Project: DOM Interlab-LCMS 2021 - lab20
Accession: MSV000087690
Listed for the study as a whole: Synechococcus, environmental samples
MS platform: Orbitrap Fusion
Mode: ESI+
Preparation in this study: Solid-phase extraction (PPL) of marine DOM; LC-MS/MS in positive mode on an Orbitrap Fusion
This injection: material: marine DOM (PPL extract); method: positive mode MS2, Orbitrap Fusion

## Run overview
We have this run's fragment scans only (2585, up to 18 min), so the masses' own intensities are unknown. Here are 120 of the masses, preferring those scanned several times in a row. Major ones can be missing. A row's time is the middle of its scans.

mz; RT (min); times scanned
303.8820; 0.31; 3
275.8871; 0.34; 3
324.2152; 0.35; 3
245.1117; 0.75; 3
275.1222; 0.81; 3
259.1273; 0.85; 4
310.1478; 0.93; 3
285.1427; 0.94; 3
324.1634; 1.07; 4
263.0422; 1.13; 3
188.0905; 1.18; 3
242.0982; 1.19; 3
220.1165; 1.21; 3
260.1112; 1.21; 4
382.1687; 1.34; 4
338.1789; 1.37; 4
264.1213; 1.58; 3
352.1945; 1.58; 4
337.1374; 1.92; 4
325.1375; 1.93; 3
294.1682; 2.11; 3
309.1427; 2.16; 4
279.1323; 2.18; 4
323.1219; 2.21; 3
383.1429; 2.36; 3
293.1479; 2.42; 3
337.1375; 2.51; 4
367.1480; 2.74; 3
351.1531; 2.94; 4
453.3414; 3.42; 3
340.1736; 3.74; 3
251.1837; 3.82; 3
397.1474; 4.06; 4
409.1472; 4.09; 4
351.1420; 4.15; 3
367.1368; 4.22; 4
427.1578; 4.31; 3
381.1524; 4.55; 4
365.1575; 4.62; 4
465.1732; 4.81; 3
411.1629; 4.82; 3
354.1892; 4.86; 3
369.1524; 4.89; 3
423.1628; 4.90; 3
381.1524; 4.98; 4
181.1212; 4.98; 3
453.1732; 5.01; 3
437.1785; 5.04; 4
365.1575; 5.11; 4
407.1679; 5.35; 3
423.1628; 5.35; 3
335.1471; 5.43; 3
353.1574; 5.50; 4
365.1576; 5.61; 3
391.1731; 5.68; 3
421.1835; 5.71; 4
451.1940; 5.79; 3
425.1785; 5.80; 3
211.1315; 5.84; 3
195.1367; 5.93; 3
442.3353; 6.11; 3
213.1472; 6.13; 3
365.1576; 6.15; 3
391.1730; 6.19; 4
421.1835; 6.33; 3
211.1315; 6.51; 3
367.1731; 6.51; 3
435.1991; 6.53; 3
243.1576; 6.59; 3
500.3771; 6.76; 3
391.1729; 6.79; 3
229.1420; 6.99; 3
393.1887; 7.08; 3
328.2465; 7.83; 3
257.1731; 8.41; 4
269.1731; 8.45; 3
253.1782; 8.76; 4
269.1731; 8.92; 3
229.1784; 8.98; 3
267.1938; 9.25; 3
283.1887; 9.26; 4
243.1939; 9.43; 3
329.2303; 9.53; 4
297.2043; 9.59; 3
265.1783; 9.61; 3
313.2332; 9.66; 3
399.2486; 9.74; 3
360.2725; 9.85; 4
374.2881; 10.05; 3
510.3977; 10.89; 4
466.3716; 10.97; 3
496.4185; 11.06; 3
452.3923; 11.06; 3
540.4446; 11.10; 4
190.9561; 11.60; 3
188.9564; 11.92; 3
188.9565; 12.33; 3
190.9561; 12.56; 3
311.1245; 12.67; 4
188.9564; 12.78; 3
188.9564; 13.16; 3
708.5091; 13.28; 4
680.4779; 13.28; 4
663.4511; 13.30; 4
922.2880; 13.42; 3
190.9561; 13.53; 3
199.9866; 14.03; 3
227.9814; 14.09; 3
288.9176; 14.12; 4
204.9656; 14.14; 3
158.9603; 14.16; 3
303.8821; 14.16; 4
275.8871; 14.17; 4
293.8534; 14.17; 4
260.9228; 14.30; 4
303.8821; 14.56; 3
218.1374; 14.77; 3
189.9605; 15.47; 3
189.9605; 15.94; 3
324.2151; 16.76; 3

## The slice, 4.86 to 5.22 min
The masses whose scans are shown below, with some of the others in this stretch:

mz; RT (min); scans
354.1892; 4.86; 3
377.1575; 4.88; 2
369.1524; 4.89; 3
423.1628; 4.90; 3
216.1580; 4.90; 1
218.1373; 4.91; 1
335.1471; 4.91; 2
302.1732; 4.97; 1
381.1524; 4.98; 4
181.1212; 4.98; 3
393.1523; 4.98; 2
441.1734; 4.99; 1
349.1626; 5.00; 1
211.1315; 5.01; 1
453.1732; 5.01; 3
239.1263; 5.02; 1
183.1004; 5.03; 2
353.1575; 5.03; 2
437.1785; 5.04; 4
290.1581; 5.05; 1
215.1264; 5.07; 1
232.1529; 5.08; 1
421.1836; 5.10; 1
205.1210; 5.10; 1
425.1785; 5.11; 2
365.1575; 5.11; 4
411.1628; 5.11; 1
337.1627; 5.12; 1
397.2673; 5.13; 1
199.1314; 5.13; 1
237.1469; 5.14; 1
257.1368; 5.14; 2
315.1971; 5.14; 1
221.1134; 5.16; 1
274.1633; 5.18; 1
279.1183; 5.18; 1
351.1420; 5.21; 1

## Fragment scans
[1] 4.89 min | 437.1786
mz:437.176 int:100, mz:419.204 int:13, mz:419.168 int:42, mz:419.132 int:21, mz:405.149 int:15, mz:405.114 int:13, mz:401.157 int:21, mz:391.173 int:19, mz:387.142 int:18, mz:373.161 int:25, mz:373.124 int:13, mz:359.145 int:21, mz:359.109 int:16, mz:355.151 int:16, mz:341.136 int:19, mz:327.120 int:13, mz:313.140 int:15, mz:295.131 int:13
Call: Ion C22H29O9+, likely [M+H]+ of C22H28O9; structure open.
Peak assignments:
295.131 = C19H19O3+
313.140 = C19H21O4+
327.120 = C19H19O5+
341.136 = C20H21O5+
355.151 = C21H23O5+
359.109 = C19H19O7+
359.145 = C20H23O6+ (C2H6O3 lost)
373.161 = C21H25O6+ (CH2O2 + H2O lost)
391.173 = C21H27O7+ (CH2O2 lost)
401.157 = C22H25O7+ (2 H2O lost)
419.168 = C22H27O8+ (H2O lost)
437.176 = C22H29O9+ precursor

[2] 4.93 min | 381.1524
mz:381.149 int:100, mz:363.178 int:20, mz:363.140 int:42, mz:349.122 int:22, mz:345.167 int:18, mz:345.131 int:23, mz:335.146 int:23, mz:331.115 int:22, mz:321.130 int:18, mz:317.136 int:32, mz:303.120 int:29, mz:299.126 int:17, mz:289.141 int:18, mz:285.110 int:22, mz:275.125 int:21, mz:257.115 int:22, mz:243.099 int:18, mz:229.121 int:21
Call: Ion formula C19H25O8+; adduct and structure open.
Peak assignments:
229.121 = C15H17O2+
243.099 = C15H15O3+
257.115 = C16H17O3+
275.125 = C16H19O4+
285.110 = C17H17O4+
289.141 = C17H21O4+ (C2H4O4 lost)
299.126 = C18H19O4+
303.120 = C17H19O5+ (C2H6O3 lost)
317.136 = C18H21O5+ (CH2O2 + H2O lost)
331.115 = C18H19O6+
335.146 = C18H23O6+ (CH2O2 lost)
345.131 = C19H21O6+ (2 H2O lost)
363.140 = C19H23O7+ (H2O lost)
381.149 = C19H25O8+ precursor

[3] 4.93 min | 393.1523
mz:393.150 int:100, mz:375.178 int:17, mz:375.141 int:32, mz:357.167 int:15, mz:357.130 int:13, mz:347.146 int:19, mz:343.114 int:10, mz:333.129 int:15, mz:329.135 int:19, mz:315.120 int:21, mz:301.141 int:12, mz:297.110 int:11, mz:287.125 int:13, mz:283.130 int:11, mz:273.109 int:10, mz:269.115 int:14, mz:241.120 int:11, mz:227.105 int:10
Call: Ion formula C20H25O8+; adduct and structure open.
Peak assignments:
227.105 = C15H15O2+
241.120 = C16H17O2+
269.115 = C17H17O3+
273.109 = C16H17O4+
283.130 = C18H19O3+
287.125 = C17H19O4+
297.110 = C18H17O4+
301.141 = C18H21O4+ (C2H4O4 lost)
315.120 = C18H19O5+ (C2H6O3 lost)
329.135 = C19H21O5+ (CH2O2 + H2O lost)
343.114 = C19H19O6+
347.146 = C19H23O6+ (CH2O2 lost)
357.130 = C20H21O6+ (2 H2O lost)
375.141 = C20H23O7+ (H2O lost)
393.150 = C20H25O8+ precursor

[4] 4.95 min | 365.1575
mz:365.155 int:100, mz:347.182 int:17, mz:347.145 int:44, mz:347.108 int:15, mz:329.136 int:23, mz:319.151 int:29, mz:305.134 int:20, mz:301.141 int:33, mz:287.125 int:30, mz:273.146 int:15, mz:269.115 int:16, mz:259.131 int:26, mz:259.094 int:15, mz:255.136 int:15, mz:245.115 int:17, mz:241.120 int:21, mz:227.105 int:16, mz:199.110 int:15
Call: Ion formula C19H25O7+; adduct and structure open.
Peak assignments:
199.110 = C14H15O+
227.105 = C15H15O2+
241.120 = C16H17O2+
245.115 = C15H17O3+
255.136 = C17H19O2+
259.094 = C15H15O4+
259.131 = C16H19O3+
269.115 = C17H17O3+
273.146 = C17H21O3+ (C2H4O4 lost)
287.125 = C17H19O4+ (C2H6O3 lost)
301.141 = C18H21O4+ (CH2O2 + H2O lost)
319.151 = C18H23O5+ (CH2O2 lost)
329.136 = C19H21O5+ (2 H2O lost)
347.145 = C19H23O6+ (H2O lost)
365.155 = C19H25O7+ precursor

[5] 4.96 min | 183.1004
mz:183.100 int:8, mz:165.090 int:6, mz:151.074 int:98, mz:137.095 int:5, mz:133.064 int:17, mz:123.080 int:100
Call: Ion formula C10H15O3+; adduct and structure open.
Peak assignments:
123.080 = C8H11O+ (C2H4O2 lost)
133.064 = C9H9O+
137.095 = C9H13O+ (CH2O2 lost)
151.074 = C9H11O2+ (CH4O lost)
165.090 = C10H13O2+ (H2O lost)
183.100 = C10H15O3+ precursor

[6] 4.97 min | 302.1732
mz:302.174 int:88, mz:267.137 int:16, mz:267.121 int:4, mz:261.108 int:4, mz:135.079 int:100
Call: [M+NH4]+ of C18H20O3; a weak lead is 4-[2-[4-(oxiran-2-ylmethoxy)phenyl]propan-2-yl]phenol, CC(C)(c1ccc(O)cc1)c1ccc(OCC2CO2)cc1 or something close to it.
Peak assignments:
135.079 = C9H11O+
267.137 = C18H19O2+ (H2O + NH3 lost)
302.174 = C18H24NO3+ precursor
Possible structures for C18H20O3 [M+NH4]+ (probability):
4-[2-[4-(oxiran-2-ylmethoxy)phenyl]propan-2-yl]phenol, CC(C)(c1ccc(O)cc1)c1ccc(OCC2CO2)cc1 (0.27)
none of these (0.73)

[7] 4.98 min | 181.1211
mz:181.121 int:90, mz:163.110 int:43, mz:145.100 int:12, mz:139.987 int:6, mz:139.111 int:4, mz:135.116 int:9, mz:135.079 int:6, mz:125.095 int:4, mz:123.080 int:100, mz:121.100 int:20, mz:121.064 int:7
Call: Ion formula C11H17O2+; adduct and structure open.
Peak assignments:
121.064 = C8H9O+ (C3H8O lost)
121.100 = C9H13+ (C2H4O2 lost)
123.080 = C8H11O+ (C3H6O lost)
125.095 = C8H13O+ (C3H4O lost)
135.079 = C9H11O+ (C2H6O lost)
135.116 = C10H15+ (CH2O2 lost)
139.111 = C9H15O+ (C2H2O lost)
145.100 = C11H13+ (2 H2O lost)
163.110 = C11H15O+ (H2O lost)
181.121 = C11H17O2+ precursor

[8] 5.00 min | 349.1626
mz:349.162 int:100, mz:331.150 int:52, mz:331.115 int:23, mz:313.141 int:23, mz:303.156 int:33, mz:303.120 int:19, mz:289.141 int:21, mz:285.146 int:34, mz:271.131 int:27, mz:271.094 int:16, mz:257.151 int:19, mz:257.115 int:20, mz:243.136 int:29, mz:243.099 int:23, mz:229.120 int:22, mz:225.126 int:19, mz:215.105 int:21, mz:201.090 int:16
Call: Ion C19H25O6+, likely [M+H]+ of C19H24O6; structure open.
Peak assignments:
201.090 = C13H13O2+
215.105 = C14H15O2+
225.126 = C16H17O+
229.120 = C15H17O2+
243.099 = C15H15O3+
243.136 = C16H19O2+
257.115 = C16H17O3+ (C3H8O3 lost)
257.151 = C17H21O2+ (C2H4O4 lost)
271.094 = C16H15O4+
271.131 = C17H19O3+ (C2H6O3 lost)
285.146 = C18H21O3+ (CH2O2 + H2O lost)
289.141 = C17H21O4+ (C2H4O2 lost)
303.120 = C17H19O5+ (C2H6O lost)
303.156 = C18H23O4+ (CH2O2 lost)
313.141 = C19H21O4+ (2 H2O lost)
349.162 = C19H25O6+ precursor

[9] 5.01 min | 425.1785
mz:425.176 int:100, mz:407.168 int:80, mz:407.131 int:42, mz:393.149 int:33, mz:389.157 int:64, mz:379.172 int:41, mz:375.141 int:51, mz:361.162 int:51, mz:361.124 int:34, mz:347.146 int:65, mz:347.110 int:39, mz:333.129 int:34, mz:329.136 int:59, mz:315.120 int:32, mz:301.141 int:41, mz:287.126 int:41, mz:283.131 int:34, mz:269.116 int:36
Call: Ion C21H29O9+, likely [M+H]+ of C21H28O9; structure open.
Peak assignments:
283.131 = C18H19O3+
287.126 = C17H19O4+
301.141 = C18H21O4+
315.120 = C18H19O5+
329.136 = C19H21O5+
347.110 = C18H19O7+
347.146 = C19H23O6+ (C2H6O3 lost)
361.124 = C19H21O7+
361.162 = C20H25O6+ (CH2O2 + H2O lost)
375.141 = C20H23O7+
379.172 = C20H27O7+ (CH2O2 lost)
389.157 = C21H25O7+ (2 H2O lost)
407.168 = C21H27O8+ (H2O lost)
425.176 = C21H29O9+ precursor

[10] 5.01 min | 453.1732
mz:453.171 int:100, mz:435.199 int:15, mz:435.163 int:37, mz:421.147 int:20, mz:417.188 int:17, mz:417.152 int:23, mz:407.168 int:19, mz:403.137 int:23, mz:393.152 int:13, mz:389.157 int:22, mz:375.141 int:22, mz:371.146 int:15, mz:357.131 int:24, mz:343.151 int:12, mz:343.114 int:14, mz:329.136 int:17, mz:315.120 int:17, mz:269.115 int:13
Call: Ion C22H29O10+, likely [M+H]+ of C22H28O10; structure open.
Peak assignments:
269.115 = C17H17O3+
315.120 = C18H19O5+
329.136 = C19H21O5+
343.114 = C19H19O6+
343.151 = C20H23O5+
357.131 = C20H21O6+
371.146 = C21H23O6+
375.141 = C20H23O7+ (C2H6O3 lost)
389.157 = C21H25O7+ (CH2O2 + H2O lost)
393.152 = C20H25O8+ (C2H4O2 lost)
403.137 = C21H23O8+
407.168 = C21H27O8+ (CH2O2 lost)
417.152 = C22H25O8+ (2 H2O lost)
453.171 = C22H29O10+ precursor

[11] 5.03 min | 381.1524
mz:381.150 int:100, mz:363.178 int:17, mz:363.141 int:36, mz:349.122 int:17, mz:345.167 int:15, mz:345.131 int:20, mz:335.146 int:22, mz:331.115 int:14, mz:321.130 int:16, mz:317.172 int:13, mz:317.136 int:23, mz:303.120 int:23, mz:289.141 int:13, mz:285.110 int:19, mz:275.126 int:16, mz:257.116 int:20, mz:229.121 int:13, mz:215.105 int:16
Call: Ion formula C19H25O8+; adduct and structure open.
Peak assignments:
215.105 = C14H15O2+
229.121 = C15H17O2+
257.116 = C16H17O3+
275.126 = C16H19O4+
285.110 = C17H17O4+
289.141 = C17H21O4+ (C2H4O4 lost)
303.120 = C17H19O5+ (C2H6O3 lost)
317.136 = C18H21O5+ (CH2O2 + H2O lost)
331.115 = C18H19O6+
335.146 = C18H23O6+ (CH2O2 lost)
345.131 = C19H21O6+ (2 H2O lost)
363.141 = C19H23O7+ (H2O lost)
381.150 = C19H25O8+ precursor

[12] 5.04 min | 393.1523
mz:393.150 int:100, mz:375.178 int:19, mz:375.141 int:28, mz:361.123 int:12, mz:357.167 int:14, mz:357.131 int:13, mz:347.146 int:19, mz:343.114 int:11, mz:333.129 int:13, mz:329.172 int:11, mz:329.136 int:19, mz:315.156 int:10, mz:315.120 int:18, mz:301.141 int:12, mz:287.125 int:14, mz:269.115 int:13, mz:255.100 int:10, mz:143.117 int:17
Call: Ion C20H25O8+, likely [M+H]+ of C20H24O8; structure open.
Peak assignments:
255.100 = C16H15O3+
269.115 = C17H17O3+
287.125 = C17H19O4+
301.141 = C18H21O4+ (C2H4O4 lost)
315.120 = C18H19O5+ (C2H6O3 lost)
315.156 = C19H23O4+ (CH2O4 lost)
329.136 = C19H21O5+ (CH2O2 + H2O lost)
343.114 = C19H19O6+
347.146 = C19H23O6+ (CH2O2 lost)
357.131 = C20H21O6+ (2 H2O lost)
375.141 = C20H23O7+ (H2O lost)
393.150 = C20H25O8+ precursor

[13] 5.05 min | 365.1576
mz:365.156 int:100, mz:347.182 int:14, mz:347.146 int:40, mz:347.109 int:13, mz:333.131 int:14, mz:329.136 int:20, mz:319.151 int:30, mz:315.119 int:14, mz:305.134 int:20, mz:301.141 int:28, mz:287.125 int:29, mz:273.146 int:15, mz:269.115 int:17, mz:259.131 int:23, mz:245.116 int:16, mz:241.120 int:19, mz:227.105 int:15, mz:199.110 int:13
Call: Ion formula C19H25O7+; adduct and structure open.
Peak assignments:
199.110 = C14H15O+
227.105 = C15H15O2+
241.120 = C16H17O2+
245.116 = C15H17O3+
259.131 = C16H19O3+
269.115 = C17H17O3+
273.146 = C17H21O3+ (C2H4O4 lost)
287.125 = C17H19O4+ (C2H6O3 lost)
301.141 = C18H21O4+ (CH2O2 + H2O lost)
315.119 = C18H19O5+
319.151 = C18H23O5+ (CH2O2 lost)
329.136 = C19H21O5+ (2 H2O lost)
333.131 = C18H21O6+ (CH4O lost)
347.146 = C19H23O6+ (H2O lost)
365.156 = C19H25O7+ precursor

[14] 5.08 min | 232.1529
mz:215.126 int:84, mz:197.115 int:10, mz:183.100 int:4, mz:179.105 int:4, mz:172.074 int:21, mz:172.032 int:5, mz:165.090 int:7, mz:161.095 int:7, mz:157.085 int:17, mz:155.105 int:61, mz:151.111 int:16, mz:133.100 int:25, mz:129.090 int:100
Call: Ion formula C11H22NO4+; adduct and structure open. A better scan would help confirm this.
Peak assignments:
129.090 = C7H13O2+
133.100 = C10H13+
151.111 = C10H15O+
155.105 = C9H15O2+ (C2H7NO2 lost)
157.085 = C8H13O3+ (C3H9NO lost)
161.095 = C11H13O+
165.090 = C10H13O2+
179.105 = C11H15O2+ (2 H2O + NH3 lost)
183.100 = C10H15O3+
197.115 = C11H17O3+ (H2O + NH3 lost)
215.126 = C11H19O4+ (NH3 lost)

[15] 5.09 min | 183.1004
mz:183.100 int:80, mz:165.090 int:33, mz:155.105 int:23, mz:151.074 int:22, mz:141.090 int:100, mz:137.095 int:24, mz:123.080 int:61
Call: Ion formula C10H15O3+; adduct and structure open.
Peak assignments:
123.080 = C8H11O+ (C2H4O2 lost)
137.095 = C9H13O+ (CH2O2 lost)
141.090 = C8H13O2+ (C2H2O lost)
151.074 = C9H11O2+ (CH4O lost)
155.105 = C9H15O2+ (CO lost)
165.090 = C10H13O2+ (H2O lost)
183.100 = C10H15O3+ precursor

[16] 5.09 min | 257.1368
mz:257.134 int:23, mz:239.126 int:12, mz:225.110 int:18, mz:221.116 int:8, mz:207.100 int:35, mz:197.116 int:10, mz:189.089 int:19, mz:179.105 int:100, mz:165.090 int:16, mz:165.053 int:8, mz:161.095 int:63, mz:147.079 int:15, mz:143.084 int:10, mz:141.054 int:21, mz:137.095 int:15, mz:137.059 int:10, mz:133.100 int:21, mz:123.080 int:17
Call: Ion C13H21O5+, likely [M+H]+ of C13H20O5; structure open.
Peak assignments:
123.080 = C8H11O+
133.100 = C10H13+
137.059 = C8H9O2+
137.095 = C9H13O+
141.054 = C7H9O3+
143.084 = C11H11+
147.079 = C10H11O+
161.095 = C11H13O+
165.090 = C10H13O2+ (C3H8O3 lost)
179.105 = C11H15O2+ (C2H6O3 lost)
189.089 = C12H13O2+
197.116 = C11H17O3+ (C2H4O2 lost)
207.100 = C12H15O3+
221.116 = C13H17O3+ (2 H2O lost)
225.110 = C12H17O4+ (CH4O lost)
239.126 = C13H19O4+ (H2O lost)
257.134 = C13H21O5+ precursor

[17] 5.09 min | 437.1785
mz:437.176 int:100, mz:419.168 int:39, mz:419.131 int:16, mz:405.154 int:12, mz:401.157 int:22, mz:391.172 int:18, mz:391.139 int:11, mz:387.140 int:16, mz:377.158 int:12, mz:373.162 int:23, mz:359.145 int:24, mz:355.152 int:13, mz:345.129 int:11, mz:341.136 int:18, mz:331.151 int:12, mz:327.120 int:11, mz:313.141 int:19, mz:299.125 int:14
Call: Ion C22H29O9+, likely [M+H]+ of C22H28O9; structure open.
Peak assignments:
299.125 = C18H19O4+
313.141 = C19H21O4+
327.120 = C19H19O5+
331.151 = C19H23O5+
341.136 = C20H21O5+
355.152 = C21H23O5+
359.145 = C20H23O6+ (C2H6O3 lost)
373.162 = C21H25O6+ (CH2O2 + H2O lost)
387.140 = C21H23O7+
391.172 = C21H27O7+ (CH2O2 lost)
401.157 = C22H25O7+ (2 H2O lost)
419.168 = C22H27O8+ (H2O lost)
437.176 = C22H29O9+ precursor

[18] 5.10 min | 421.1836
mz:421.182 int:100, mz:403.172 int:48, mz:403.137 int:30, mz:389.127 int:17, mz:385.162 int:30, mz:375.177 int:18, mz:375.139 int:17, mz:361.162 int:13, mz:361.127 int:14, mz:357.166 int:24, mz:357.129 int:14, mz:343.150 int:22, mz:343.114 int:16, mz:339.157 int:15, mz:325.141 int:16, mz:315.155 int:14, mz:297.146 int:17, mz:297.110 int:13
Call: Ion C22H29O8+, likely [M+H]+ of C22H28O8; structure open.
Peak assignments:
297.146 = C19H21O3+
325.141 = C20H21O4+
339.157 = C21H23O4+
343.114 = C19H19O6+
343.150 = C20H23O5+ (C2H6O3 lost)
357.166 = C21H25O5+ (CH2O2 + H2O lost)
361.162 = C20H25O6+ (C2H4O2 lost)
375.177 = C21H27O6+ (CH2O2 lost)
385.162 = C22H25O6+ (2 H2O lost)
403.172 = C22H27O7+ (H2O lost)
421.182 = C22H29O8+ precursor

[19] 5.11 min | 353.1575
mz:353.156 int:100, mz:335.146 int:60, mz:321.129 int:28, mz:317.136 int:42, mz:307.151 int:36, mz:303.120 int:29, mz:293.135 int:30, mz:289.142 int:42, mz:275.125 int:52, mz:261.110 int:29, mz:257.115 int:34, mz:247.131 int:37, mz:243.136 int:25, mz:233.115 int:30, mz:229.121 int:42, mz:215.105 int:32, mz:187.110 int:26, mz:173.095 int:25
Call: Ion C18H25O7+, likely [M+H]+ of C18H24O7; structure open.
Peak assignments:
173.095 = C12H13O+
187.110 = C13H15O+
215.105 = C14H15O2+
229.121 = C15H17O2+
233.115 = C14H17O3+
243.136 = C16H19O2+
247.131 = C15H19O3+
257.115 = C16H17O3+
261.110 = C15H17O4+ (C3H8O3 lost)
275.125 = C16H19O4+ (C2H6O3 lost)
289.142 = C17H21O4+ (CH2O2 + H2O lost)
303.120 = C17H19O5+
307.151 = C17H23O5+ (CH2O2 lost)
317.136 = C18H21O5+ (2 H2O lost)
335.146 = C18H23O6+ (H2O lost)
353.156 = C18H25O7+ precursor

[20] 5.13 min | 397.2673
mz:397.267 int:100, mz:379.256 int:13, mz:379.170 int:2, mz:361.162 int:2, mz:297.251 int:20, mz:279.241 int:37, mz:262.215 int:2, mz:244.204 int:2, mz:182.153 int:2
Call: Best ion formula, uncertain: C21H37N2O5+.
Peak assignments:
182.153 = C11H20NO+
244.204 = C17H26N+
262.215 = C17H28NO+
279.241 = C17H31N2O+
297.251 = C17H33N2O2+
379.256 = C21H35N2O4+ (H2O lost)
397.267 = C21H37N2O5+ precursor

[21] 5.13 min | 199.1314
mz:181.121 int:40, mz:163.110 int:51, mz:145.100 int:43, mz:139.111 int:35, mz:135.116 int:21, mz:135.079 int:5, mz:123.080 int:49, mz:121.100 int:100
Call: Ion formula C11H19O3+; adduct and structure open.
Peak assignments:
121.100 = C9H13+ (C2H6O3 lost)
123.080 = C8H11O+ (C3H8O2 lost)
135.079 = C9H11O+
135.116 = C10H15+ (CH2O2 + H2O lost)
139.111 = C9H15O+ (C2H4O2 lost)
145.100 = C11H13+ (3 H2O lost)
163.110 = C11H15O+ (2 H2O lost)
181.121 = C11H17O2+ (H2O lost)

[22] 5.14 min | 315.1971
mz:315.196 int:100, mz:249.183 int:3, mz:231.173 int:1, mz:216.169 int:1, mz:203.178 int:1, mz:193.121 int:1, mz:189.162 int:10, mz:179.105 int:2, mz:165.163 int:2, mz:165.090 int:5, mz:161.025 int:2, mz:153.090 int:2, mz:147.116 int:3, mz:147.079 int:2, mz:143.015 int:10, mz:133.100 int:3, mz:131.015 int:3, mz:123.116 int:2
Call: Candidate ion formulas, none certain: C17H31O3S+, score 0.65. Under C17H31O3S+: assigned product ions: 249.183 C16H25O2+, 231.173 C16H23O+, 203.178 C15H23+, 193.121 C12H17O2+, 189.162 C14H21+, 179.105 C11H15O2+, 165.163 C12H21+, 165.090 C10H13O2+, 161.025 C6H9O3S+, 153.090 C9H13O2+, 147.116 C11H15+, 147.079 C10H11O+, 143.015 C6H7O2S+, 133.100 C10H13+, 131.015 C5H7O2S+, 123.116 C9H15+.

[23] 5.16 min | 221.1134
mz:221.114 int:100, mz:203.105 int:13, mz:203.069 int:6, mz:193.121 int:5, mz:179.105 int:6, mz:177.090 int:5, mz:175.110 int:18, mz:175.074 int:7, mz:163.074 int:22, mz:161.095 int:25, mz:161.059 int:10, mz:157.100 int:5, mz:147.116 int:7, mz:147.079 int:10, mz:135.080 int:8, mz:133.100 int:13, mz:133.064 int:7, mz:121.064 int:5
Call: Ion C11H18NaO3+, likely [M+Na]+ of C11H18O3; structure open.
Peak assignments:
121.064 = C8H9O+
133.064 = C9H9O+
133.100 = C10H13+
135.080 = C9H11O+
147.079 = C10H11O+
147.116 = C11H15+
161.095 = C11H13O+
179.105 = C11H15O2+
221.114 = C11H18NaO3+ precursor

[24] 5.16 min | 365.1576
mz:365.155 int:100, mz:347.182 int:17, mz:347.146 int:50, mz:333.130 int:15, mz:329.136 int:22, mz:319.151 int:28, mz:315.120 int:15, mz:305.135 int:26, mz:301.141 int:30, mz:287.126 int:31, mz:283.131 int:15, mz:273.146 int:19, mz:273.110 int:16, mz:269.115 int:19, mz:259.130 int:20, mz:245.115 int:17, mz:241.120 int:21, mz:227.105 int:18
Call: Ion formula C19H25O7+; adduct and structure open.
Peak assignments:
227.105 = C15H15O2+
241.120 = C16H17O2+
245.115 = C15H17O3+
259.130 = C16H19O3+
269.115 = C17H17O3+
273.110 = C16H17O4+ (C3H8O3 lost)
273.146 = C17H21O3+ (C2H4O4 lost)
283.131 = C18H19O3+
287.126 = C17H19O4+ (C2H6O3 lost)
301.141 = C18H21O4+ (CH2O2 + H2O lost)
315.120 = C18H19O5+
319.151 = C18H23O5+ (CH2O2 lost)
329.136 = C19H21O5+ (2 H2O lost)
333.130 = C18H21O6+ (CH4O lost)
347.146 = C19H23O6+ (H2O lost)
365.155 = C19H25O7+ precursor

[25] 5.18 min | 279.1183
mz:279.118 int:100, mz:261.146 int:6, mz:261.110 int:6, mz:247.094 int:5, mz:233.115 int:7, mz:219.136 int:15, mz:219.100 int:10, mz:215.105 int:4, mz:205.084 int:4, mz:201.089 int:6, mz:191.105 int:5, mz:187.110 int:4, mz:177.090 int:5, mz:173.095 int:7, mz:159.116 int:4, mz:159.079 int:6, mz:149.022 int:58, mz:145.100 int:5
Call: Elutes with scan 16, and the two masses fit one molecule, C13H20O5, as [M+H]+ there and [M+Na]+ here. So this ion is probably C13H20NaO5+.
Peak assignments:
145.100 = C11H13+
149.022 = C8H5O3+
159.079 = C11H11O+
159.116 = C12H15+
173.095 = C12H13O+
177.090 = C11H13O2+
187.110 = C13H15O+
191.105 = C12H15O2+
201.089 = C13H13O2+
205.084 = C12H13O3+
219.100 = C13H15O3+
279.118 = C13H20NaO5+ precursor

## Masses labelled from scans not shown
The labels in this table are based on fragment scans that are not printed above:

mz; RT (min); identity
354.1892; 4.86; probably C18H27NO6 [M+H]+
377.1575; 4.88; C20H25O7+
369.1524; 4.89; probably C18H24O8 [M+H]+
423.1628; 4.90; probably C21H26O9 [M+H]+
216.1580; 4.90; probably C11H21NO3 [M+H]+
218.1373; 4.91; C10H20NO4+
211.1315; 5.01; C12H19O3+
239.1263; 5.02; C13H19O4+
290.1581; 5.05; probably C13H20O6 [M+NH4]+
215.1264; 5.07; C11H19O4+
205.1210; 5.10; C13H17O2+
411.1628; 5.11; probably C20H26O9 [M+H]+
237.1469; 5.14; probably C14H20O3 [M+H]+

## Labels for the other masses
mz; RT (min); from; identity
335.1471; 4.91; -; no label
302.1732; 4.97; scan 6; tentatively 4-[2-[4-(oxiran-2-ylmethoxy)phenyl]propan-2-yl]phenol or an isomer, C18H20O3 [M+NH4]+, usually a lab contaminant
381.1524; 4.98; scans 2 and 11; C19H25O8+
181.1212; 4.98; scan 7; C11H17O2+
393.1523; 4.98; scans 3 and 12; probably C20H24O8 [M+H]+
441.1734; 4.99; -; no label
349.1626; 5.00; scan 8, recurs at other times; probably C19H24O6 [M+H]+ (perhaps background, or a peak's tail)
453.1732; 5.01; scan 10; probably C22H28O10 [M+H]+
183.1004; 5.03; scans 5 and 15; C10H15O3+
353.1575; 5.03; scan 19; probably C18H24O7 [M+H]+
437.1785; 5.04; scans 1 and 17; probably C22H28O9 [M+H]+
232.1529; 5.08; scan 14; probably C11H22NO4+
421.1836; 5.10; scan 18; probably C22H28O8 [M+H]+
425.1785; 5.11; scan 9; probably C21H28O9 [M+H]+
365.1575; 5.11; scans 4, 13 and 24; C19H25O7+
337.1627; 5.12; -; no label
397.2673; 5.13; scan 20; tentatively C21H37N2O5+
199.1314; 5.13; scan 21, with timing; probably [M+H]+ of the molecule that gives 221.1134 (C11H18O3)
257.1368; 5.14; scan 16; probably C13H20O5 [M+H]+
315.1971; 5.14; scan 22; no label
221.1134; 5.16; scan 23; probably C11H18O3 [M+Na]+
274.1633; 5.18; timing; probably [M+NH4]+ of the molecule that gives 257.1368 (C13H20O5)
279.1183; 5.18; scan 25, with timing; probably [M+Na]+ of the molecule that gives 257.1368 (C13H20O5)
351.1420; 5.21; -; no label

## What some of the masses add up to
- At 5.14 min, 3 masses probably come from one molecule, C13H20O5: 257.1368 [M+H]+, 279.1183 [M+Na]+ and 274.1633 [M+NH4]+.
- At 5.16 min, 2 masses probably come from one molecule, C11H18O3: 221.1134 [M+Na]+ and 199.1314 [M+H]+.